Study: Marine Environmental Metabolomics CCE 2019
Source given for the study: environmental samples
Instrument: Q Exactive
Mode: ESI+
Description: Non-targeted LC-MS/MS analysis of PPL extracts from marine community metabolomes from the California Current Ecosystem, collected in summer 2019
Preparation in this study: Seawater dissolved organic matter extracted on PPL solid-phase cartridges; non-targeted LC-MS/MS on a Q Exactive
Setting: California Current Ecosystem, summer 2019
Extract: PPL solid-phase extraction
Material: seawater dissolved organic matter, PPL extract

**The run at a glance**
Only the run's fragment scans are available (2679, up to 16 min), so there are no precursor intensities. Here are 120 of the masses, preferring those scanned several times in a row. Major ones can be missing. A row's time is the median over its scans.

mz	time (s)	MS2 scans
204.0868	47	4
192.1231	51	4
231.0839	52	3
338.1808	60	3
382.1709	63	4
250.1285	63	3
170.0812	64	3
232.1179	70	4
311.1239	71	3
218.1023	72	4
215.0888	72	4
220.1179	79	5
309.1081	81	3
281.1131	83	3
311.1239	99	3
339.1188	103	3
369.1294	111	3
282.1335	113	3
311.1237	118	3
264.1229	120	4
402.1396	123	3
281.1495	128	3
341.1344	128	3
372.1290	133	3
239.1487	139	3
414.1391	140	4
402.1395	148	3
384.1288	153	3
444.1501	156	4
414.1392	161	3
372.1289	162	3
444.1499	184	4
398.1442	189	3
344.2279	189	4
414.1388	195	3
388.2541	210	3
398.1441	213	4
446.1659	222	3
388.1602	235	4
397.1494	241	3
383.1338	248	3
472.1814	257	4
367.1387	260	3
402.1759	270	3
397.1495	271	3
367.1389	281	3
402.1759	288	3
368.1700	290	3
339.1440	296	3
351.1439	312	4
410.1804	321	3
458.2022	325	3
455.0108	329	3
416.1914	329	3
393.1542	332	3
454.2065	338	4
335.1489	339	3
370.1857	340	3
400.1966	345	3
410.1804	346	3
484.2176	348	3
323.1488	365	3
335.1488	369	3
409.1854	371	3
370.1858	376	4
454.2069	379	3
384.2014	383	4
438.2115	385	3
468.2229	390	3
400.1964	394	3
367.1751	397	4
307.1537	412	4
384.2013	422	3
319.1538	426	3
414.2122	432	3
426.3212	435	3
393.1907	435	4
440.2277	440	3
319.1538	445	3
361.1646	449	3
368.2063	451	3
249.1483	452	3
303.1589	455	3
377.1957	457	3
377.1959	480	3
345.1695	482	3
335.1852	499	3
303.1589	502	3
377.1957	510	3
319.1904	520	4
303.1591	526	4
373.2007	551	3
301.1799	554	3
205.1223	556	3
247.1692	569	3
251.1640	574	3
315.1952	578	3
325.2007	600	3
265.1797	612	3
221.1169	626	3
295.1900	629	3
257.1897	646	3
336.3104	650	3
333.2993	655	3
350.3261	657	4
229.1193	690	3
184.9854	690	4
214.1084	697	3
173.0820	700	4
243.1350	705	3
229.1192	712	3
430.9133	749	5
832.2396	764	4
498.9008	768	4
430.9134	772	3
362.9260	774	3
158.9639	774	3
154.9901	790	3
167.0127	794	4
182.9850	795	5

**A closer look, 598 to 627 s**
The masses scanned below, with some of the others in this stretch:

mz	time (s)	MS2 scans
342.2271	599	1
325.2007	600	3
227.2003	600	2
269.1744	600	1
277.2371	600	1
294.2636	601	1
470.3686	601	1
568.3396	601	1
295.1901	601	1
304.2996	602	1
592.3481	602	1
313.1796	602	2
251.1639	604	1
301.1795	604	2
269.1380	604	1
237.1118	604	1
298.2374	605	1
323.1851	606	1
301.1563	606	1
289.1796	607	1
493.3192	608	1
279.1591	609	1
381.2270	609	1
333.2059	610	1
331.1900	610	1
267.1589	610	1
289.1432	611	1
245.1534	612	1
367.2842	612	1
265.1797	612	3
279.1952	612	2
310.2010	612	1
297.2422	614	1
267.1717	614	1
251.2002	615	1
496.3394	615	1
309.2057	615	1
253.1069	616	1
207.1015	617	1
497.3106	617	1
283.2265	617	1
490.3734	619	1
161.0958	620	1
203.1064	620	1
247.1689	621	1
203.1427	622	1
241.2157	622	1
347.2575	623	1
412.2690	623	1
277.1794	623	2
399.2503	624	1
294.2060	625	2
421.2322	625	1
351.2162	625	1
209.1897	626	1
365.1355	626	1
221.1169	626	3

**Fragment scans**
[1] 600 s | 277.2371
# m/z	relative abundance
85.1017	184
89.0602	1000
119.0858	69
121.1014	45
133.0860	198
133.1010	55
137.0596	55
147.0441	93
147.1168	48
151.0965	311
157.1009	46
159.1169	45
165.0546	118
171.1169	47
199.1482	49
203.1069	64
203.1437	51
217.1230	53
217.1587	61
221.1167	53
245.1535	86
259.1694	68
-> [M+H]+ of C15H32O4; best candidate, uncertain: 2-[2-(2-nonoxyethoxy)ethoxy]ethanol, CCCCCCCCCOCCOCCOCCO. Likely class: Organooxygen compounds.
Ranked candidates for C15H32O4 [M+H]+:
2-[2-(2-nonoxyethoxy)ethoxy]ethanol, CCCCCCCCCOCCOCCOCCO 57%
not listed 43%

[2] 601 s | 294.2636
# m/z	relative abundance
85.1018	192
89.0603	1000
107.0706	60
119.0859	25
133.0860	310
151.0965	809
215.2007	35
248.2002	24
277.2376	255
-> Comes out with scan 1, and the two masses fit one molecule, C15H32O4, as [M+H]+ there and [M+NH4]+ here. That would make the ion C15H36NO4+.
Ranked candidates for C15H32O4 [M+NH4]+:
2-[2-(2-nonoxyethoxy)ethoxy]ethanol, CCCCCCCCCOCCOCCOCCO 45%
2-[2-[2-(7-methyloctoxy)ethoxy]ethoxy]ethanol, CC(C)CCCCCCOCCOCCOCCO 4%
not listed 51%

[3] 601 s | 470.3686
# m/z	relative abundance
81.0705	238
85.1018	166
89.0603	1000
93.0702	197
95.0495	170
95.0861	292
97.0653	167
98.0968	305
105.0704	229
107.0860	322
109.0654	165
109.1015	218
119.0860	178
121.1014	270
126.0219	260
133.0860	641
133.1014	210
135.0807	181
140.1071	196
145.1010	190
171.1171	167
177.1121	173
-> Composition C23H52NO8+; not identified further.

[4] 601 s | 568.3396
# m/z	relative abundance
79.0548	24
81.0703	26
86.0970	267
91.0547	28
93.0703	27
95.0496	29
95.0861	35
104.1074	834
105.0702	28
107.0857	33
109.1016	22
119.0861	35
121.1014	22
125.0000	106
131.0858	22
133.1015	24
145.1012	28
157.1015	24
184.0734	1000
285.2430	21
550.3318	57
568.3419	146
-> Fragments: 184.0734 C5H15NO4P+, 125.0000 C2H6O4P+, 104.1074 C5H14NO+, 86.0970 C5H12N+. [M+H]+ of LPC 22:6, C30H50NO7P (rule-based lipid annotation).

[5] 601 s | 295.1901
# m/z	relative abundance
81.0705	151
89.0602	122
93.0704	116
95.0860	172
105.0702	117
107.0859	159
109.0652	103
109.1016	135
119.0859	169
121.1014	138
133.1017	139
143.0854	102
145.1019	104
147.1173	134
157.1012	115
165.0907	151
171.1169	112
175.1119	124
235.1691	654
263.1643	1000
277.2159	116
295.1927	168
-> Composition C17H27O4+; not identified further.

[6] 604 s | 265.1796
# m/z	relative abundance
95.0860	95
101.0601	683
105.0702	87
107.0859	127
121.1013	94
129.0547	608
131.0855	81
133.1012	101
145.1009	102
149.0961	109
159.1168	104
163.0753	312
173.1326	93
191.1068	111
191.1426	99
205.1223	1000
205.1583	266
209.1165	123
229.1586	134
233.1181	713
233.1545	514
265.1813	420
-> Assigned ions: 205.1223 C13H17O2+, 129.0547 C6H9O3+, 101.0601 C5H9O2+. Composition C16H25O3+; not identified further.

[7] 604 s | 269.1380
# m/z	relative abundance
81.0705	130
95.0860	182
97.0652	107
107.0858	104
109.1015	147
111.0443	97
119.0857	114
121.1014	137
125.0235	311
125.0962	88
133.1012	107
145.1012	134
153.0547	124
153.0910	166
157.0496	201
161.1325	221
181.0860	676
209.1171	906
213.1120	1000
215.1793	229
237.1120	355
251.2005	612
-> Ion C14H21O5+, likely [M+H]+ of C14H20O5; structure open.

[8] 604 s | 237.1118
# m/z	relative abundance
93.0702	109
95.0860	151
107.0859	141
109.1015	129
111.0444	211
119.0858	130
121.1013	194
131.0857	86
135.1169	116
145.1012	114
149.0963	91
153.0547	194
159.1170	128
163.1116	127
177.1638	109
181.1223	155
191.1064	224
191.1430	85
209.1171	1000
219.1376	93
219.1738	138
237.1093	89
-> Composition C13H17O4+; not identified further.

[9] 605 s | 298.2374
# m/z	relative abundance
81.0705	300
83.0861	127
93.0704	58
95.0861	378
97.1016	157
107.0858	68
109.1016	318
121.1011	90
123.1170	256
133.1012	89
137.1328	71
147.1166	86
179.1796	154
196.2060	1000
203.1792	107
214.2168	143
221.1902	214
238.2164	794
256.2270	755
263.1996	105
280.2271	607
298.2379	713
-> Assigned ions: 280.2271 C17H30NO2+, 256.2270 C15H30NO2+, 238.2164 C15H28NO+, 196.2060 C13H26N+. Composition C17H32NO3+; not identified further.

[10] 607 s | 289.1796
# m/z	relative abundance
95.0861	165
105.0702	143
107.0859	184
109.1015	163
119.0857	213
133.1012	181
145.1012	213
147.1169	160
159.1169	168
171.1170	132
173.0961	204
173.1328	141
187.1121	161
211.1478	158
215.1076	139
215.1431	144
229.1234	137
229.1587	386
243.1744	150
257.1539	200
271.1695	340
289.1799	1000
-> Assigned product ions: 271.1695 C18H23O2+, 229.1587 C16H21O+, 119.0857 C9H11+. Composition C18H25O3+; not identified further.

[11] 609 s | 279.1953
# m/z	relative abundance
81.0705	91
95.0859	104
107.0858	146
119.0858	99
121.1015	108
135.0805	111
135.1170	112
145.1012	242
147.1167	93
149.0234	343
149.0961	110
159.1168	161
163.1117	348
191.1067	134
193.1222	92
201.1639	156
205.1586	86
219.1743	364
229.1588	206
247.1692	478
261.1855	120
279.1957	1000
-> Composition C17H27O3+; not identified further.

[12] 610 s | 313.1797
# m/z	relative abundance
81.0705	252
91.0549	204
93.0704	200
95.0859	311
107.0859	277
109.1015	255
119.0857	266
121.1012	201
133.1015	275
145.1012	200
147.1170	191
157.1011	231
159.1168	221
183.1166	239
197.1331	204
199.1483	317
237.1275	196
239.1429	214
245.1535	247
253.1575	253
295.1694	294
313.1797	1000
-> Assigned product ions: 295.1694 C20H23O2+, 199.1483 C15H19+, 107.0859 C8H11+, 95.0859 C7H11+. Composition C20H25O3+; not identified further.

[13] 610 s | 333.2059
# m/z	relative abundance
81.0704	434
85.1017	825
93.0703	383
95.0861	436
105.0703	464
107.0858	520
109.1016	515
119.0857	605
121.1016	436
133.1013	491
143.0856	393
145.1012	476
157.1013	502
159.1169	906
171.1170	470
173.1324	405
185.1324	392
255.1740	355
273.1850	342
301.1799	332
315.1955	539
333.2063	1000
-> Composition C20H29O4+; not identified further.

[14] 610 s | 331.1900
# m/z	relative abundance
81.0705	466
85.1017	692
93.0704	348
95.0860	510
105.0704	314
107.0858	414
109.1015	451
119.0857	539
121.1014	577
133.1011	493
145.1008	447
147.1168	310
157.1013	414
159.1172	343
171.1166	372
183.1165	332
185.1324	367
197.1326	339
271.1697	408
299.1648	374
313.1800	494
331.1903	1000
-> Fragments: 119.0857 C9H11+, 85.1017 C6H13+. Composition C20H27O4+; not identified further.

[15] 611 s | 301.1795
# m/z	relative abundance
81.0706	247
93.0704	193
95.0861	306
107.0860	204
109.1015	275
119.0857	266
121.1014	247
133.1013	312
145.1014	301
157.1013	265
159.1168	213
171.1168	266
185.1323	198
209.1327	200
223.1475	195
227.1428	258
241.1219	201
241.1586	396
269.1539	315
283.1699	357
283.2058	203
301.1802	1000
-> Composition C19H25O3+; not identified further.

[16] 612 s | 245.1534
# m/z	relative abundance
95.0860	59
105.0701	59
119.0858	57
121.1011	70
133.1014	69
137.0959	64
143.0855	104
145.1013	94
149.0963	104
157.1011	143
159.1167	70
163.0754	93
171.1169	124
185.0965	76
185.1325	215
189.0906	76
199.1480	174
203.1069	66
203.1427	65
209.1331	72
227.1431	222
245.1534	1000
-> Fragments: 227.1431 C16H19O+, 185.1325 C14H17+. Composition C16H21O2+; not identified further.

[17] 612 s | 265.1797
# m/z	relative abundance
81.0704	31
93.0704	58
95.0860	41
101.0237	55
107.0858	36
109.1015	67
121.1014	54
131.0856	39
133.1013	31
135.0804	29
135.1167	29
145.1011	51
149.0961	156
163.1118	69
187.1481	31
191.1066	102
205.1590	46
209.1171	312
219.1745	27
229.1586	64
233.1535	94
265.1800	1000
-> Assigned ions: 209.1171 C12H17O3+, 191.1066 C12H15O2+, 149.0961 C10H13O+. Composition C16H25O3+; not identified further.

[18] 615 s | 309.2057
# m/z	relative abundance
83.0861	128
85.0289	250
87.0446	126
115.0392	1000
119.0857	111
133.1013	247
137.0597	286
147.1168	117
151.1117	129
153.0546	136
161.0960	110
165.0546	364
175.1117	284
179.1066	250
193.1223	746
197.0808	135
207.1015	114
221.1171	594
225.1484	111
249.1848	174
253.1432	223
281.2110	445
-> Peaks explained: 193.1223 C12H17O2+, 115.0392 C5H7O3+. Composition C18H29O4+; not identified further.

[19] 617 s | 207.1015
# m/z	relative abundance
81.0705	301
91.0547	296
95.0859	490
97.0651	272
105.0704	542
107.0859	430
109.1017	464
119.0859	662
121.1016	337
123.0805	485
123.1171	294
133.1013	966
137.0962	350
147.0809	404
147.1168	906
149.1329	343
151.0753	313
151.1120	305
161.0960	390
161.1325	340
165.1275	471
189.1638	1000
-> Composition C12H15O3+; not identified further.

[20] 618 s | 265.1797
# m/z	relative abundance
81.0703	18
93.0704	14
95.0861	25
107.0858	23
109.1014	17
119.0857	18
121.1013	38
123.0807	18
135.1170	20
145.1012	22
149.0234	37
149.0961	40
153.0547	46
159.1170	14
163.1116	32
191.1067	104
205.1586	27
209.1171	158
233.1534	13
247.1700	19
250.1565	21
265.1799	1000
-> Composition C16H25O3+; not identified further.

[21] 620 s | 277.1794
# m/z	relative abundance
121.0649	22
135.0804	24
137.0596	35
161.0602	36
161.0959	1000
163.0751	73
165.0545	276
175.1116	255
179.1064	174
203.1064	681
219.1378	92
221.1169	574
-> Fragment formulas: 221.1169 C13H17O3+, 203.1064 C13H15O2+. Composition C17H25O3+; not identified further.
Ranked candidates for C17H24O3 [M+H]+:
CC(C)(C)C1=CC(=CC(=O)CO)C=C(C(C)(C)C)C1=O 10%
not listed 90%

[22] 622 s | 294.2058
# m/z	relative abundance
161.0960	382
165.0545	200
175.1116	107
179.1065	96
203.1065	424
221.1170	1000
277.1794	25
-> Composition C17H28NO3+; not identified further. Likely class: Benzene and substituted derivatives.

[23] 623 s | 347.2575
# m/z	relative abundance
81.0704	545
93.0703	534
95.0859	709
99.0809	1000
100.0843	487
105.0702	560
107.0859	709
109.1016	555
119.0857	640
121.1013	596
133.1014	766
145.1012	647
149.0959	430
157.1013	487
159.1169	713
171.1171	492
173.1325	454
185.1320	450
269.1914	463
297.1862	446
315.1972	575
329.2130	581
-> Ion C22H35O3+, likely [M+H]+ of C22H34O3; structure open.

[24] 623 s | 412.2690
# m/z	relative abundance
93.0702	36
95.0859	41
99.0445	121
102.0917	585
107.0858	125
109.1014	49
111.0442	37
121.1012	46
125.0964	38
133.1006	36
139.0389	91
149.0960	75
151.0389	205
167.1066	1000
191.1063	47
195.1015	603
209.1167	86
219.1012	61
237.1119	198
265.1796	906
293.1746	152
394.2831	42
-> Composition C22H38NO6+; not identified further.

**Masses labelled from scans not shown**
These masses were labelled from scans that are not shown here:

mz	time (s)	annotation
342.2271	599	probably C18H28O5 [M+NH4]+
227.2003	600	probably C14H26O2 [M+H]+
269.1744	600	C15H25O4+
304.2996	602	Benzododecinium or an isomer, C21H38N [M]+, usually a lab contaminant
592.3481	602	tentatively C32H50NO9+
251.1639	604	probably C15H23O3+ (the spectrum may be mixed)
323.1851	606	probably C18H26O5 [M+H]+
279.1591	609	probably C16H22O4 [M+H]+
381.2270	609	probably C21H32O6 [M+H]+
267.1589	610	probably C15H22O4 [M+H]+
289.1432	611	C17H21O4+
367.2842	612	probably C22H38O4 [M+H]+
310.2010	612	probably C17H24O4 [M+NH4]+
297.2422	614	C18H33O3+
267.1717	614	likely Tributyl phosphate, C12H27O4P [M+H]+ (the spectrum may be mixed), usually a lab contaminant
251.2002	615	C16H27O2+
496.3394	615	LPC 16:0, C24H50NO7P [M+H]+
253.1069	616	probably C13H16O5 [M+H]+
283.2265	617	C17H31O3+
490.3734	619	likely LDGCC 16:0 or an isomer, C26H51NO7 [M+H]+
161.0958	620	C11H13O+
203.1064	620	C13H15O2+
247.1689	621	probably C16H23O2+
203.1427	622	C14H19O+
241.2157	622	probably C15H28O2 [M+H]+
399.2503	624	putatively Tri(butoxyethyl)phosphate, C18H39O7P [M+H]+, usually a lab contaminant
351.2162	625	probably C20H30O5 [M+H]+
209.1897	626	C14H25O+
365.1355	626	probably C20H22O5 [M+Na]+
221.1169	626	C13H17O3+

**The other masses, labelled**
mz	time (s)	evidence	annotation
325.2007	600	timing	probably [M+H]+ of the molecule that gives 342.2271 (C18H28O5)
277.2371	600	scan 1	tentatively 2-[2-(2-nonoxyethoxy)ethoxy]ethanol, C15H32O4 [M+H]+, usually a lab contaminant
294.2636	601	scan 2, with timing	probably [M+NH4]+ of the molecule that gives 277.2371 (tentatively 2-[2-(2-nonoxyethoxy)ethoxy]ethanol), usually a lab contaminant
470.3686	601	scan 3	C23H52NO8+
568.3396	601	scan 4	LPC 22:6, C30H50NO7P [M+H]+
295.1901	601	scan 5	C17H27O4+
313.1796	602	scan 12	C20H25O3+
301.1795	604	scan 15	C19H25O3+
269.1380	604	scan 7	probably C14H20O5 [M+H]+
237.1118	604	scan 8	C13H17O4+
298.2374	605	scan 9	C17H32NO3+
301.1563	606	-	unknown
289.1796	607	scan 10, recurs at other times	C18H25O3+ (perhaps background, or a peak's tail)
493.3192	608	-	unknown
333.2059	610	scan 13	C20H29O4+
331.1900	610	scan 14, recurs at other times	C20H27O4+ (perhaps background, or a peak's tail)
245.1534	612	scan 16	C16H21O2+
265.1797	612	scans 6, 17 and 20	C16H25O3+
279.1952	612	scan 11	C17H27O3+
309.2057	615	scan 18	C18H29O4+
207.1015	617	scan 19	C12H15O3+
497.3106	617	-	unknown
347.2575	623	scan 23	probably C22H34O3 [M+H]+
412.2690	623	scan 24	C22H38NO6+
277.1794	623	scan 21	C17H25O3+
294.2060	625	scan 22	C17H28NO3+
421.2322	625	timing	probably [M+Na]+ of the molecule that gives 399.2503 (putatively Tri(butoxyethyl)phosphate), usually a lab contaminant

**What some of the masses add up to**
- At 599 s, 2 masses probably come from one molecule, C18H28O5: 342.2271 [M+NH4]+ and 325.2007 [M+H]+.
- At 600 s, 2 masses probably come from one molecule, tentatively 2-[2-(2-nonoxyethoxy)ethoxy]ethanol (C15H32O4), usually a lab contaminant: 277.2371 [M+H]+ and 294.2636 [M+NH4]+.
- At 624 s, 2 masses probably come from one molecule, putatively Tri(butoxyethyl)phosphate (C18H39O7P), usually a lab contaminant: 399.2503 [M+H]+ and 421.2322 [M+Na]+.